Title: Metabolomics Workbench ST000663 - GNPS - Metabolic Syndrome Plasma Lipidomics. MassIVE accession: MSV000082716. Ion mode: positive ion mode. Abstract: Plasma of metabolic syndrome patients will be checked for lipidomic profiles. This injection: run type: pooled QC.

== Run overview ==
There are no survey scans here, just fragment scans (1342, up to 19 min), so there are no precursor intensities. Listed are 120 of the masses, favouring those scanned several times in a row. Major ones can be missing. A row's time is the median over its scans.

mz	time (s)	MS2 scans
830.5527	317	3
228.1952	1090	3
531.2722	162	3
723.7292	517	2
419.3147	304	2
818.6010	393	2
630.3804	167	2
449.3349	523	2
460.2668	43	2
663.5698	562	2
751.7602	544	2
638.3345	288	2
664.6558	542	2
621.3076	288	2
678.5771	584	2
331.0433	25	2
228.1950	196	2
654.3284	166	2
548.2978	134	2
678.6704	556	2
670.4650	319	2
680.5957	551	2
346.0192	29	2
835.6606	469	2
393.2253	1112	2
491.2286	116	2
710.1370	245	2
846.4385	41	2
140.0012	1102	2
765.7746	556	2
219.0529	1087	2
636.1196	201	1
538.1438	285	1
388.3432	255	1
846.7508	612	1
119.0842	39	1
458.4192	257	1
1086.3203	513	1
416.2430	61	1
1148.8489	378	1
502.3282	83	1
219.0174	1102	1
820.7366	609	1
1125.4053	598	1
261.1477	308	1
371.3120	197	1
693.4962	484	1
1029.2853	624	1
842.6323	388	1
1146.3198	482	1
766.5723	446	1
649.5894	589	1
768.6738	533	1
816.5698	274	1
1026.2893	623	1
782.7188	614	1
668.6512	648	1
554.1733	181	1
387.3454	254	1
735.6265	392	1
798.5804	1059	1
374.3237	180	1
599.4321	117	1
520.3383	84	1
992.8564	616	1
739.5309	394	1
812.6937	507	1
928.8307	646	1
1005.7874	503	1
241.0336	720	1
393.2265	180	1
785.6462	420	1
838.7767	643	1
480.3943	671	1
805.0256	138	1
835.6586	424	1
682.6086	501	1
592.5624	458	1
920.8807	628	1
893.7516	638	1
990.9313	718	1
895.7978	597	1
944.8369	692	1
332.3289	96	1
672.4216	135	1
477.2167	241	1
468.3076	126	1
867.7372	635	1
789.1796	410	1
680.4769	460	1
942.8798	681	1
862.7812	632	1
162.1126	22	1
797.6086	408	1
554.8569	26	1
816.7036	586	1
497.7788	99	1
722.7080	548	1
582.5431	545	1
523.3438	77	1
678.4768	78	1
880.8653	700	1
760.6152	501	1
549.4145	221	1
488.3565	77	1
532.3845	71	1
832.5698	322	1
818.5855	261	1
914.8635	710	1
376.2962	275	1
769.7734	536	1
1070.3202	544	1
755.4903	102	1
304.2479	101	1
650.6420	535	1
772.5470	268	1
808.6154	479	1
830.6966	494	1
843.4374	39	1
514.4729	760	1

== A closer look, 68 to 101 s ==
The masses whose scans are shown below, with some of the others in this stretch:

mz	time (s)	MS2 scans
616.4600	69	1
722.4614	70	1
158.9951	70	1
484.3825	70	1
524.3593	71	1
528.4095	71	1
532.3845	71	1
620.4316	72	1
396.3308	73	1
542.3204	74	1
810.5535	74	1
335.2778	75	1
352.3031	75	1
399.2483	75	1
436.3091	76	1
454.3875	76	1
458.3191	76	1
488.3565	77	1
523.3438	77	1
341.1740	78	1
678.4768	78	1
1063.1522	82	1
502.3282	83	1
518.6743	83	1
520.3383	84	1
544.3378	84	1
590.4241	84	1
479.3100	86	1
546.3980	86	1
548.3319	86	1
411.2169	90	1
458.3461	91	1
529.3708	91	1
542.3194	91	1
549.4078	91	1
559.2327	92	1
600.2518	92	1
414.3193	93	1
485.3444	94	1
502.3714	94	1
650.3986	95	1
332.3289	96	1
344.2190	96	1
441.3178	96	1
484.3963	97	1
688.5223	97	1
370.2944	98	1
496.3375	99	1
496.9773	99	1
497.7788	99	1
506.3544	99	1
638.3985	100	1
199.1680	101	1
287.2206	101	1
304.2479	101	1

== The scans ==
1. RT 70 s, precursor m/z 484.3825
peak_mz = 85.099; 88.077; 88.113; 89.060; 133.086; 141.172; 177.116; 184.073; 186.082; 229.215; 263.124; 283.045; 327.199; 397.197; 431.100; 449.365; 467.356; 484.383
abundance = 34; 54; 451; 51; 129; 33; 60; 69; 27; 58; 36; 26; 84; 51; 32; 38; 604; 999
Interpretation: Ion formula C24H54NO8+; adduct and structure open. (p = 0.97). Likely class: Organooxygen compounds.
Assigned peaks: 484.383 C24H54NO8+ precursor; 467.356 C24H51O8+ (NH3 lost); 177.116 C11H15NO+•; 133.086 C6H13O3+; 89.060 C4H9O2+

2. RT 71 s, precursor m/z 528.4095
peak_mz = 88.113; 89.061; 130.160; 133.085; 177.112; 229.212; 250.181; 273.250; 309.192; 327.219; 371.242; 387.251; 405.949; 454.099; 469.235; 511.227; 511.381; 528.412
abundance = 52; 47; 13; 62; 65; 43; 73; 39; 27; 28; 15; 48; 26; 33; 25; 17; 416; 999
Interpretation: Best ion formula, uncertain: C26H58NO9+. A better scan would help confirm this.

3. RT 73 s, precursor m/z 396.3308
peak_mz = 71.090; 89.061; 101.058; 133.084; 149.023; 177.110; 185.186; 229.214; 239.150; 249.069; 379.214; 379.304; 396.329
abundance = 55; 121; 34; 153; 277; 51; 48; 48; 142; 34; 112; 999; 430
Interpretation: Likely formula C20H42O6 ([M+NH4]+, ion C20H46NO6+). (p = 0.91). Likely class: Organooxygen compounds. A better scan would help confirm this.
Assigned peaks: 396.329 C20H46NO6+ precursor; 379.304 C20H43O6+ (NH3 lost); 239.150 C10H23O6+
Structure candidates for C20H42O6 [M+NH4]+, most likely first: 2-[2-[2-[2-(2-decoxyethoxy)ethoxy]ethoxy]ethoxy]ethanol, CCCCCCCCCCOCCOCCOCCOCCOCCO (35%); CCCCCCC(C)CCOCCOCCOCCOCCOCCO (9%); other (56%)

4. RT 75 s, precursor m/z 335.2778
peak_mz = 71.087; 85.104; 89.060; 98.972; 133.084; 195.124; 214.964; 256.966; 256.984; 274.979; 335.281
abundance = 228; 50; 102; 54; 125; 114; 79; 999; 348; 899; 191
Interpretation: Low-mass fragments fit 89.060 C4H9O2+, 71.087 C5H11+.

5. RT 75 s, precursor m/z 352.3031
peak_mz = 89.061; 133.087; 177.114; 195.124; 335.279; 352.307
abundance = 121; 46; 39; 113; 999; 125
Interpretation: Likely formula C18H38O5 ([M+NH4]+, ion C18H42NO5+). (p = 0.92). Likely class: Organooxygen compounds.
Assigned peaks: 352.307 C18H42NO5+ precursor; 335.279 C18H39O5+ (NH3 lost); 195.124 C8H19O5+
Structure candidates for C18H38O5 [M+NH4]+, most likely first: 2-[2-[2-(2-decoxyethoxy)ethoxy]ethoxy]ethanol, CCCCCCCCCCOCCOCCOCCOCCO (49%); 2-[2-[2-[2-(8-methylnonoxy)ethoxy]ethoxy]ethoxy]ethanol, CC(C)CCCCCCCOCCOCCOCCOCCO (4%); other (47%)

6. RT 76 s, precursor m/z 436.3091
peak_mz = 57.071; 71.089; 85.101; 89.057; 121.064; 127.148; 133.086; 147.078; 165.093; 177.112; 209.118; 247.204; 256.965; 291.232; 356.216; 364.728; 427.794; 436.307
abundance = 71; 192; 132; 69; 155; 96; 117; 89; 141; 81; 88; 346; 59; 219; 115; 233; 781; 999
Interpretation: Low-mass fragments fit 127.148 C9H19+, 85.101 C6H13+, 57.071 C4H9+.

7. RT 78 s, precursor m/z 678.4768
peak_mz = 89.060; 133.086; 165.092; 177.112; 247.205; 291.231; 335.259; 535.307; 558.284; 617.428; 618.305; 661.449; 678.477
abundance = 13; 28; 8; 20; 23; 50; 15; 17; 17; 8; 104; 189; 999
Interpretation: [M+NH4]+ of C35H64O11; a weak lead is CCCCCCCCCc1ccc(OCCOCCOCCOCCOCCOCCOCCOCCOCCOCCO)cc1 or something close to it. (p = 0.52).
Assigned peaks: 678.477 C35H68NO11+ precursor; 661.449 C35H65O11+ (NH3 lost); 617.428 C33H61O10+ (C2H7NO lost); 335.259 C21H35O3+; 291.231 C19H31O2+; 247.205 C17H27O+; 177.112 C8H17O4+; 165.092 C10H13O2+; 133.086 C6H13O3+; 89.060 C4H9O2+
Structure candidates for C35H64O11 [M+NH4]+, most likely first: CCCCCCCCCc1ccc(OCCOCCOCCOCCOCCOCCOCCOCCOCCOCCO)cc1 (39%); CCCCCCC(C)(C)c1ccc(OCCOCCOCCOCCOCCOCCOCCOCCOCCOCCO)cc1 (7%); CC(C)CCCCCCc1ccc(OCCOCCOCCOCCOCCOCCOCCOCCOCCOCCO)cc1 (6%); CC(C)C(C)CC(C)(C)c1ccc(OCCOCCOCCOCCOCCOCCOCCOCCOCCOCCO)cc1 (5%); CCC(C)CCC(CC)c1ccc(OCCOCCOCCOCCOCCOCCOCCOCCOCCOCCO)cc1 (5%); other (38%)

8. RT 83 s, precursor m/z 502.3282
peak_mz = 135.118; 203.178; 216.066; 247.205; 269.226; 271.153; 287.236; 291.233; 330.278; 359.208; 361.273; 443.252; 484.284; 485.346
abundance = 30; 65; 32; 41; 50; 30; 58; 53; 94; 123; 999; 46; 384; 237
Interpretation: Tentatively the lipid LPC 18:2 (C26H50NO7P, [M+H-H2O]+). Another ion of the same compound would help confirm this. (p = 0.53).
Assigned peaks: 361.273 C23H37O3+; 330.278 C22H36NO+; 291.233 C19H31O2+; 287.236 C20H31O+; 269.226 C20H29+; 247.205 C17H27O+; 203.178 C15H23+

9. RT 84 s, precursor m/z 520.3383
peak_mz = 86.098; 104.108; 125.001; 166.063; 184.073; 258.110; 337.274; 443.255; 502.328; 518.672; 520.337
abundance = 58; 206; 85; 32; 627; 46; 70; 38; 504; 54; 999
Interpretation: Lipid: LPC 18:2 (C26H50NO7P, [M+H]+).
Assigned peaks: 520.337 C26H51NO7P+ precursor; 502.328 C26H49NO6P+ (H2O lost); 443.255 C23H40O6P+; 337.274 C21H37O3+; 258.110 C8H21NO6P+; 184.073 C5H15NO4P+; 166.063 C5H13NO3P+; 125.001 C2H6O4P+

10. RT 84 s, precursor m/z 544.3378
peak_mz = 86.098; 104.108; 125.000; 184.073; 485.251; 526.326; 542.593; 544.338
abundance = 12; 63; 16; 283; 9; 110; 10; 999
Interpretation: Fragments are those of a lysophosphatidylcholine. Mass fits LPC 20:4, C28H50NO7P, as [M+H]+. The chain is known only by its carbons and double bonds.
Assigned peaks: 544.338 C28H51NO7P+ precursor; 526.326 C28H49NO6P+ (H2O lost); 184.073 C5H15NO4P+; 125.000 C2H6O4P+; 104.108 C5H14NO+

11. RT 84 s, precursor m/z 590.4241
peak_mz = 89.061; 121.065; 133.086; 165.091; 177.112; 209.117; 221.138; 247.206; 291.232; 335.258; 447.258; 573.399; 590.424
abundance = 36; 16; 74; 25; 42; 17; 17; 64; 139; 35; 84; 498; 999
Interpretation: Likely formula C31H56O9 ([M+NH4]+, ion C31H60NO9+). (p = 0.95). Likely class: Phenol ethers.
Assigned peaks: 590.424 C31H60NO9+ precursor; 573.399 C31H57O9+ (NH3 lost); 447.258 C22H39O9+; 291.232 C19H31O2+; 247.206 C17H27O+; 165.091 C10H13O2+
Structure candidates for C31H56O9 [M+NH4]+, most likely first: CCCCCCCCCc1ccc(OCCOCCOCCOCCOCCOCCOCCOCCO)cc1 (43%); CCCCCCC(C)(C)c1ccc(OCCOCCOCCOCCOCCOCCOCCOCCO)cc1 (11%); CCCCC(CCCC)c1ccc(OCCOCCOCCOCCOCCOCCOCCOCCO)cc1 (4%); CCC(C)CCC(CC)c1ccc(OCCOCCOCCOCCOCCOCCOCCOCCO)cc1 (4%); other (38%)

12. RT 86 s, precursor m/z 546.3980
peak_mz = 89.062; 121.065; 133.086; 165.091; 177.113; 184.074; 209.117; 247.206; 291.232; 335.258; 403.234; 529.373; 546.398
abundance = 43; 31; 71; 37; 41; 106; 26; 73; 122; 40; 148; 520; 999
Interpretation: Likely formula C29H52O8 ([M+NH4]+, ion C29H56NO8+). (p = 0.99). Likely class: Benzene and substituted derivatives.
Assigned peaks: 546.398 C29H56NO8+ precursor; 529.373 C29H53O8+ (NH3 lost); 403.234 C20H35O8+; 291.232 C19H31O2+; 247.206 C17H27O+; 209.117 C12H17O3+; 165.091 C10H13O2+; 121.065 C8H9O+
Structure candidates for C29H52O8 [M+NH4]+, most likely first: CCCCCCC(C)(C)c1ccc(OCCOCCOCCOCCOCCOCCOCCO)cc1 (31%); CCCCCCCCCc1ccc(OCCOCCOCCOCCOCCOCCOCCO)cc1 (15%); CCC(C)CCC(CC)c1ccc(OCCOCCOCCOCCOCCOCCOCCO)cc1 (5%); CC(C)CCCCCCc1ccc(OCCOCCOCCOCCOCCOCCOCCO)cc1 (4%); other (45%)

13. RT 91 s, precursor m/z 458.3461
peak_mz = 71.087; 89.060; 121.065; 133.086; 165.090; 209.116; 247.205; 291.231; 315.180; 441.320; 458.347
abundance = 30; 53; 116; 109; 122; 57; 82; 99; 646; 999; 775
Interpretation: Likely formula C25H44O6 ([M+NH4]+, ion C25H48NO6+). (p = 0.99). Likely class: Benzene and substituted derivatives.
Assigned peaks: 458.347 C25H48NO6+ precursor; 441.320 C25H45O6+ (NH3 lost); 315.180 C16H27O6+; 247.205 C17H27O+; 209.116 C12H17O3+; 165.090 C10H13O2+; 121.065 C8H9O+
Structure candidates for C25H44O6 [M+NH4]+, most likely first: CCCCCCC(C)(C)c1ccc(OCCOCCOCCOCCOCCO)cc1 (50%); CCCCCCCCCc1ccc(OCCOCCOCCOCCOCCO)cc1 (6%); CCC(C)CCC(CC)c1ccc(OCCOCCOCCOCCOCCO)cc1 (4%); CCCCCC(C)(CC)c1ccc(OCCOCCOCCOCCOCCO)cc1 (4%); other (36%)

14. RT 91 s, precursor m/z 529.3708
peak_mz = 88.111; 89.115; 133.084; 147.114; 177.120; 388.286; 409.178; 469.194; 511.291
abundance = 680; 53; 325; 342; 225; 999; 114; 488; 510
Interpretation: Best ion formula, uncertain: C29H53O8+. Another ion of the same compound would help confirm this.

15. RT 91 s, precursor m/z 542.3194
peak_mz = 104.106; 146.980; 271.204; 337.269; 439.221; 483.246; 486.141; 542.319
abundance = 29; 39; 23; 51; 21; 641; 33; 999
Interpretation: Likely formula C26H50NO7P ([M+Na]+, ion C26H50NNaO7P+). (p = 0.95). Likely class: Glycerophospholipids.
Assigned peaks: 542.319 C26H50NNaO7P+ precursor; 483.246 C23H41NaO7P+ (C3H9N lost)

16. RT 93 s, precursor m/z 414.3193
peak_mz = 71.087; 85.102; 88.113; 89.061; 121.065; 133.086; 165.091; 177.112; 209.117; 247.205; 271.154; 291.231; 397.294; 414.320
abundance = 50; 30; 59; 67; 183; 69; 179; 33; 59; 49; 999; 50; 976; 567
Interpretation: Ion formula C23H44NO5+; adduct and structure open. (p = 1.00).
Assigned peaks: 414.320 C23H44NO5+ precursor; 397.294 C23H41O5+ (NH3 lost); 271.154 C14H23O5+; 209.117 C12H17O3+; 165.091 C10H13O2+; 121.065 C8H9O+

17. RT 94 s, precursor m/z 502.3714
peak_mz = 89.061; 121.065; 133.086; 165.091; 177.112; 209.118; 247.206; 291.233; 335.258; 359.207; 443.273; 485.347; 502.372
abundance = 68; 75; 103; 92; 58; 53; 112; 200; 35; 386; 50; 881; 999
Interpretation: Likely formula C27H48O7 ([M+NH4]+, ion C27H52NO7+). (p = 0.90). Likely class: Benzene and substituted derivatives.
Assigned peaks: 502.372 C27H52NO7+ precursor; 485.347 C27H49O7+ (NH3 lost); 359.207 C18H31O7+; 247.206 C17H27O+; 209.118 C12H17O3+; 165.091 C10H13O2+; 121.065 C8H9O+
Structure candidates for C27H48O7 [M+NH4]+, most likely first: CCCCCCC(C)(C)c1ccc(OCCOCCOCCOCCOCCOCCO)cc1 (13%); CCCCCCCCCc1ccc(OCCOCCOCCOCCOCCOCCO)cc1 (12%); other (75%)

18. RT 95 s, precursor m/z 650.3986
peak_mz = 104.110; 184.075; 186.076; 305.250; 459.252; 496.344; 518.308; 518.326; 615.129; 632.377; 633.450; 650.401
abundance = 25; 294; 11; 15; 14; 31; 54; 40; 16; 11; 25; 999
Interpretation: Best ion formula, uncertain: C32H61NO10P+. (p = 0.81). Likely class: Glycerophospholipids.
Assigned peaks: 650.401 C32H61NO10P+ precursor; 518.326 C26H49NO7P+; 518.308 C22H49NO10P+; 496.344 C31H46NO4+; 459.252 C23H40O7P+; 305.250 C20H33O2+; 184.075 C12H10NO+

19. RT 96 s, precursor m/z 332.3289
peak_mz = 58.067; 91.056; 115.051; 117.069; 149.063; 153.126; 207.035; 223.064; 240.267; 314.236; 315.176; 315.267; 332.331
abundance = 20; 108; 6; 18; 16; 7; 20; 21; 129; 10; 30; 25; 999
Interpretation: Ion formula C23H42N+; adduct and structure open. A better scan would help confirm this.

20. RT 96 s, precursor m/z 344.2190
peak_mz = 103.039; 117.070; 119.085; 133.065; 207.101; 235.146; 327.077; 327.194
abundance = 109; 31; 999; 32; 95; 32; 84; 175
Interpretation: Mass differences fit NH3 to 327.194. Ranked ion formulas (unconfirmed): C21H30NO3+, score 0.58; C19H31NNaO3+, score 0.14. If C21H30NO3+: fragment formulas: 327.194 C21H27O3+, 207.101 C12H15O3+, 119.085 C9H11+, 103.039 C4H7O3+.

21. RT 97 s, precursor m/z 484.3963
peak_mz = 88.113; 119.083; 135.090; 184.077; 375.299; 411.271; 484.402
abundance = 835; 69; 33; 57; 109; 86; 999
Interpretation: Best ion formula, uncertain: C28H54NO5+. A better scan would help confirm this. (p = 0.73).
Assigned peaks: 484.402 C28H54NO5+ precursor; 88.113 C5H14N+

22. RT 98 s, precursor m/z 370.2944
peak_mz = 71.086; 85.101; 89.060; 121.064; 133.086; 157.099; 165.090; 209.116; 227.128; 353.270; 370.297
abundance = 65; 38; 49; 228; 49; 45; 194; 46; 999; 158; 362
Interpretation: Likely formula C21H36O4 ([M+NH4]+, ion C21H40NO4+). (p = 0.99).
Assigned peaks: 370.297 C21H40NO4+ precursor; 353.270 C21H37O4+ (NH3 lost); 227.128 C12H19O4+; 165.090 C10H13O2+; 121.064 C8H9O+; 71.086 C5H11+
Structure candidates for C21H36O4 [M+NH4]+, most likely first: CCCCCCC(C)(C)c1ccc(OCCOCCOCCO)cc1 (43%); 2-[2-[2-(4-nonylphenoxy)ethoxy]ethoxy]ethanol, CCCCCCCCCc1ccc(OCCOCCOCCO)cc1 (3%); other (54%)

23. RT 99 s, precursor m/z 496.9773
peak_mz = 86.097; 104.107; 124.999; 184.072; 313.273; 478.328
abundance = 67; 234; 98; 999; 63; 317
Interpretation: Low-mass fragments fit 104.107 C5H14NO+, 86.097 C5H12N+. Commonly read as 104.107 (choline), though other structures fit.

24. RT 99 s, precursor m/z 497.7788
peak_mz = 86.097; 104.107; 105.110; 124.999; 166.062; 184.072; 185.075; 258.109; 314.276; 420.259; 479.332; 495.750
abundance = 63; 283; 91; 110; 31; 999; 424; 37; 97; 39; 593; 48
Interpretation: Low-mass fragments fit 104.107 C5H14NO+, 86.097 C5H12N+. Commonly read as 104.107 (choline), though other structures fit.

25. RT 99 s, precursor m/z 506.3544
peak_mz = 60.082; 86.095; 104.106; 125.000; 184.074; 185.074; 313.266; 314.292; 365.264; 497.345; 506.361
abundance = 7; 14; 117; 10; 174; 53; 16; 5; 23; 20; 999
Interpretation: Lipid LPC O-18:2 (C26H52NO6P, [M+H]+); chains and positions are not fixed. (p = 0.91).
Assigned peaks: 506.361 C26H53NO6P+ precursor; 184.074 C5H15NO4P+; 125.000 C2H6O4P+; 104.106 C5H14NO+

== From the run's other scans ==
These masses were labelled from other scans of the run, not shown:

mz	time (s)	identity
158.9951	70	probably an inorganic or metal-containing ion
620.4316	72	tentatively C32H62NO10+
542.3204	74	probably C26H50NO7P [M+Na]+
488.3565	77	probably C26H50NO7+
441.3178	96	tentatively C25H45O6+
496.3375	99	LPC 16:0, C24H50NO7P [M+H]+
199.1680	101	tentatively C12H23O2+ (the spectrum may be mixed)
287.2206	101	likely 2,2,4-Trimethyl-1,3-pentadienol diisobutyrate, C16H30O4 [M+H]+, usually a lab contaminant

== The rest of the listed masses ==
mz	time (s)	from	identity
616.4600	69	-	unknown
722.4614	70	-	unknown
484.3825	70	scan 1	C24H54NO8+
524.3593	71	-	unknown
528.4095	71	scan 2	tentatively C26H58NO9+
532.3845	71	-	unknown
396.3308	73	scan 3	probably C20H42O6 [M+NH4]+
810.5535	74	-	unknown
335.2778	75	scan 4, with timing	probably [M+H]+ of the molecule that gives 352.3031 (C18H38O5)
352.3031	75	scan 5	probably C18H38O5 [M+NH4]+
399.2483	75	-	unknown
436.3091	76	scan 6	unknown
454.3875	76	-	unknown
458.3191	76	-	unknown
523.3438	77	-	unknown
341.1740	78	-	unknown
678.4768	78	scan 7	tentatively CCCCCCCCCc1ccc(OCCOCCOCCOCCOCCOCCOCCOCCOCCOCCO)cc1 or an isomer, C35H64O11 [M+NH4]+, usually a lab contaminant
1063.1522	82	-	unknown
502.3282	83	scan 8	tentatively LPC 18:2, C26H50NO7P [M+H-H2O]+
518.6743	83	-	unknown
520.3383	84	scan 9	LPC 18:2, C26H50NO7P [M+H]+
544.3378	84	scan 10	LPC 20:4, C28H50NO7P [M+H]+
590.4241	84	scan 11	probably C31H56O9 [M+NH4]+, in a PEG-type series, so probably a contaminant
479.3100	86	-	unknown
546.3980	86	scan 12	probably C29H52O8 [M+NH4]+, in a PEG-type series, so probably a contaminant
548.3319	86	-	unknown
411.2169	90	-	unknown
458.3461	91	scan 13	probably C25H44O6 [M+NH4]+, in a PEG-type series, so probably a contaminant
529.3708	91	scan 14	tentatively C29H53O8+
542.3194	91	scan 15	probably C26H50NO7P [M+Na]+
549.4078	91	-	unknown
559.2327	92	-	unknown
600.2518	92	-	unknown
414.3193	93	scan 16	C23H44NO5+, in a PEG-type series, so probably a contaminant
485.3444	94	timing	probably [M+H]+ of the molecule that gives 502.3714 (C27H48O7), in a PEG-type series, so probably a contaminant
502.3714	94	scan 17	probably C27H48O7 [M+NH4]+, in a PEG-type series, so probably a contaminant
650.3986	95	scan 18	tentatively C32H61NO10P+
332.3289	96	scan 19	probably C23H42N+
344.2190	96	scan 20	unknown
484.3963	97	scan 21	tentatively C28H54NO5+
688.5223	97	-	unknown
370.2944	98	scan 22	probably C21H36O4 [M+NH4]+, in a PEG-type series, so probably a contaminant
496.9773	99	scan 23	unknown
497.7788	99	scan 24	unknown
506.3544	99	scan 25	LPC O-18:2, C26H52NO6P [M+H]+
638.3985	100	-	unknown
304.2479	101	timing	probably [M+NH4]+ of the molecule that gives 287.2206 (C16H30O4), usually a lab contaminant

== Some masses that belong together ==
- At 75 s, 2 masses probably come from one molecule, C18H38O5: 352.3031 [M+NH4]+ and 335.2778 [M+H]+.
- At 94 s, 2 masses probably come from one molecule, C27H48O7, in a PEG-type series, so probably a contaminant: 502.3714 [M+NH4]+ and 485.3444 [M+H]+.
- At 101 s, 2 masses probably come from one molecule, likely 2,2,4-Trimethyl-1,3-pentadienol diisobutyrate (C16H30O4), usually a lab contaminant: 287.2206 [M+H]+ and 304.2479 [M+NH4]+.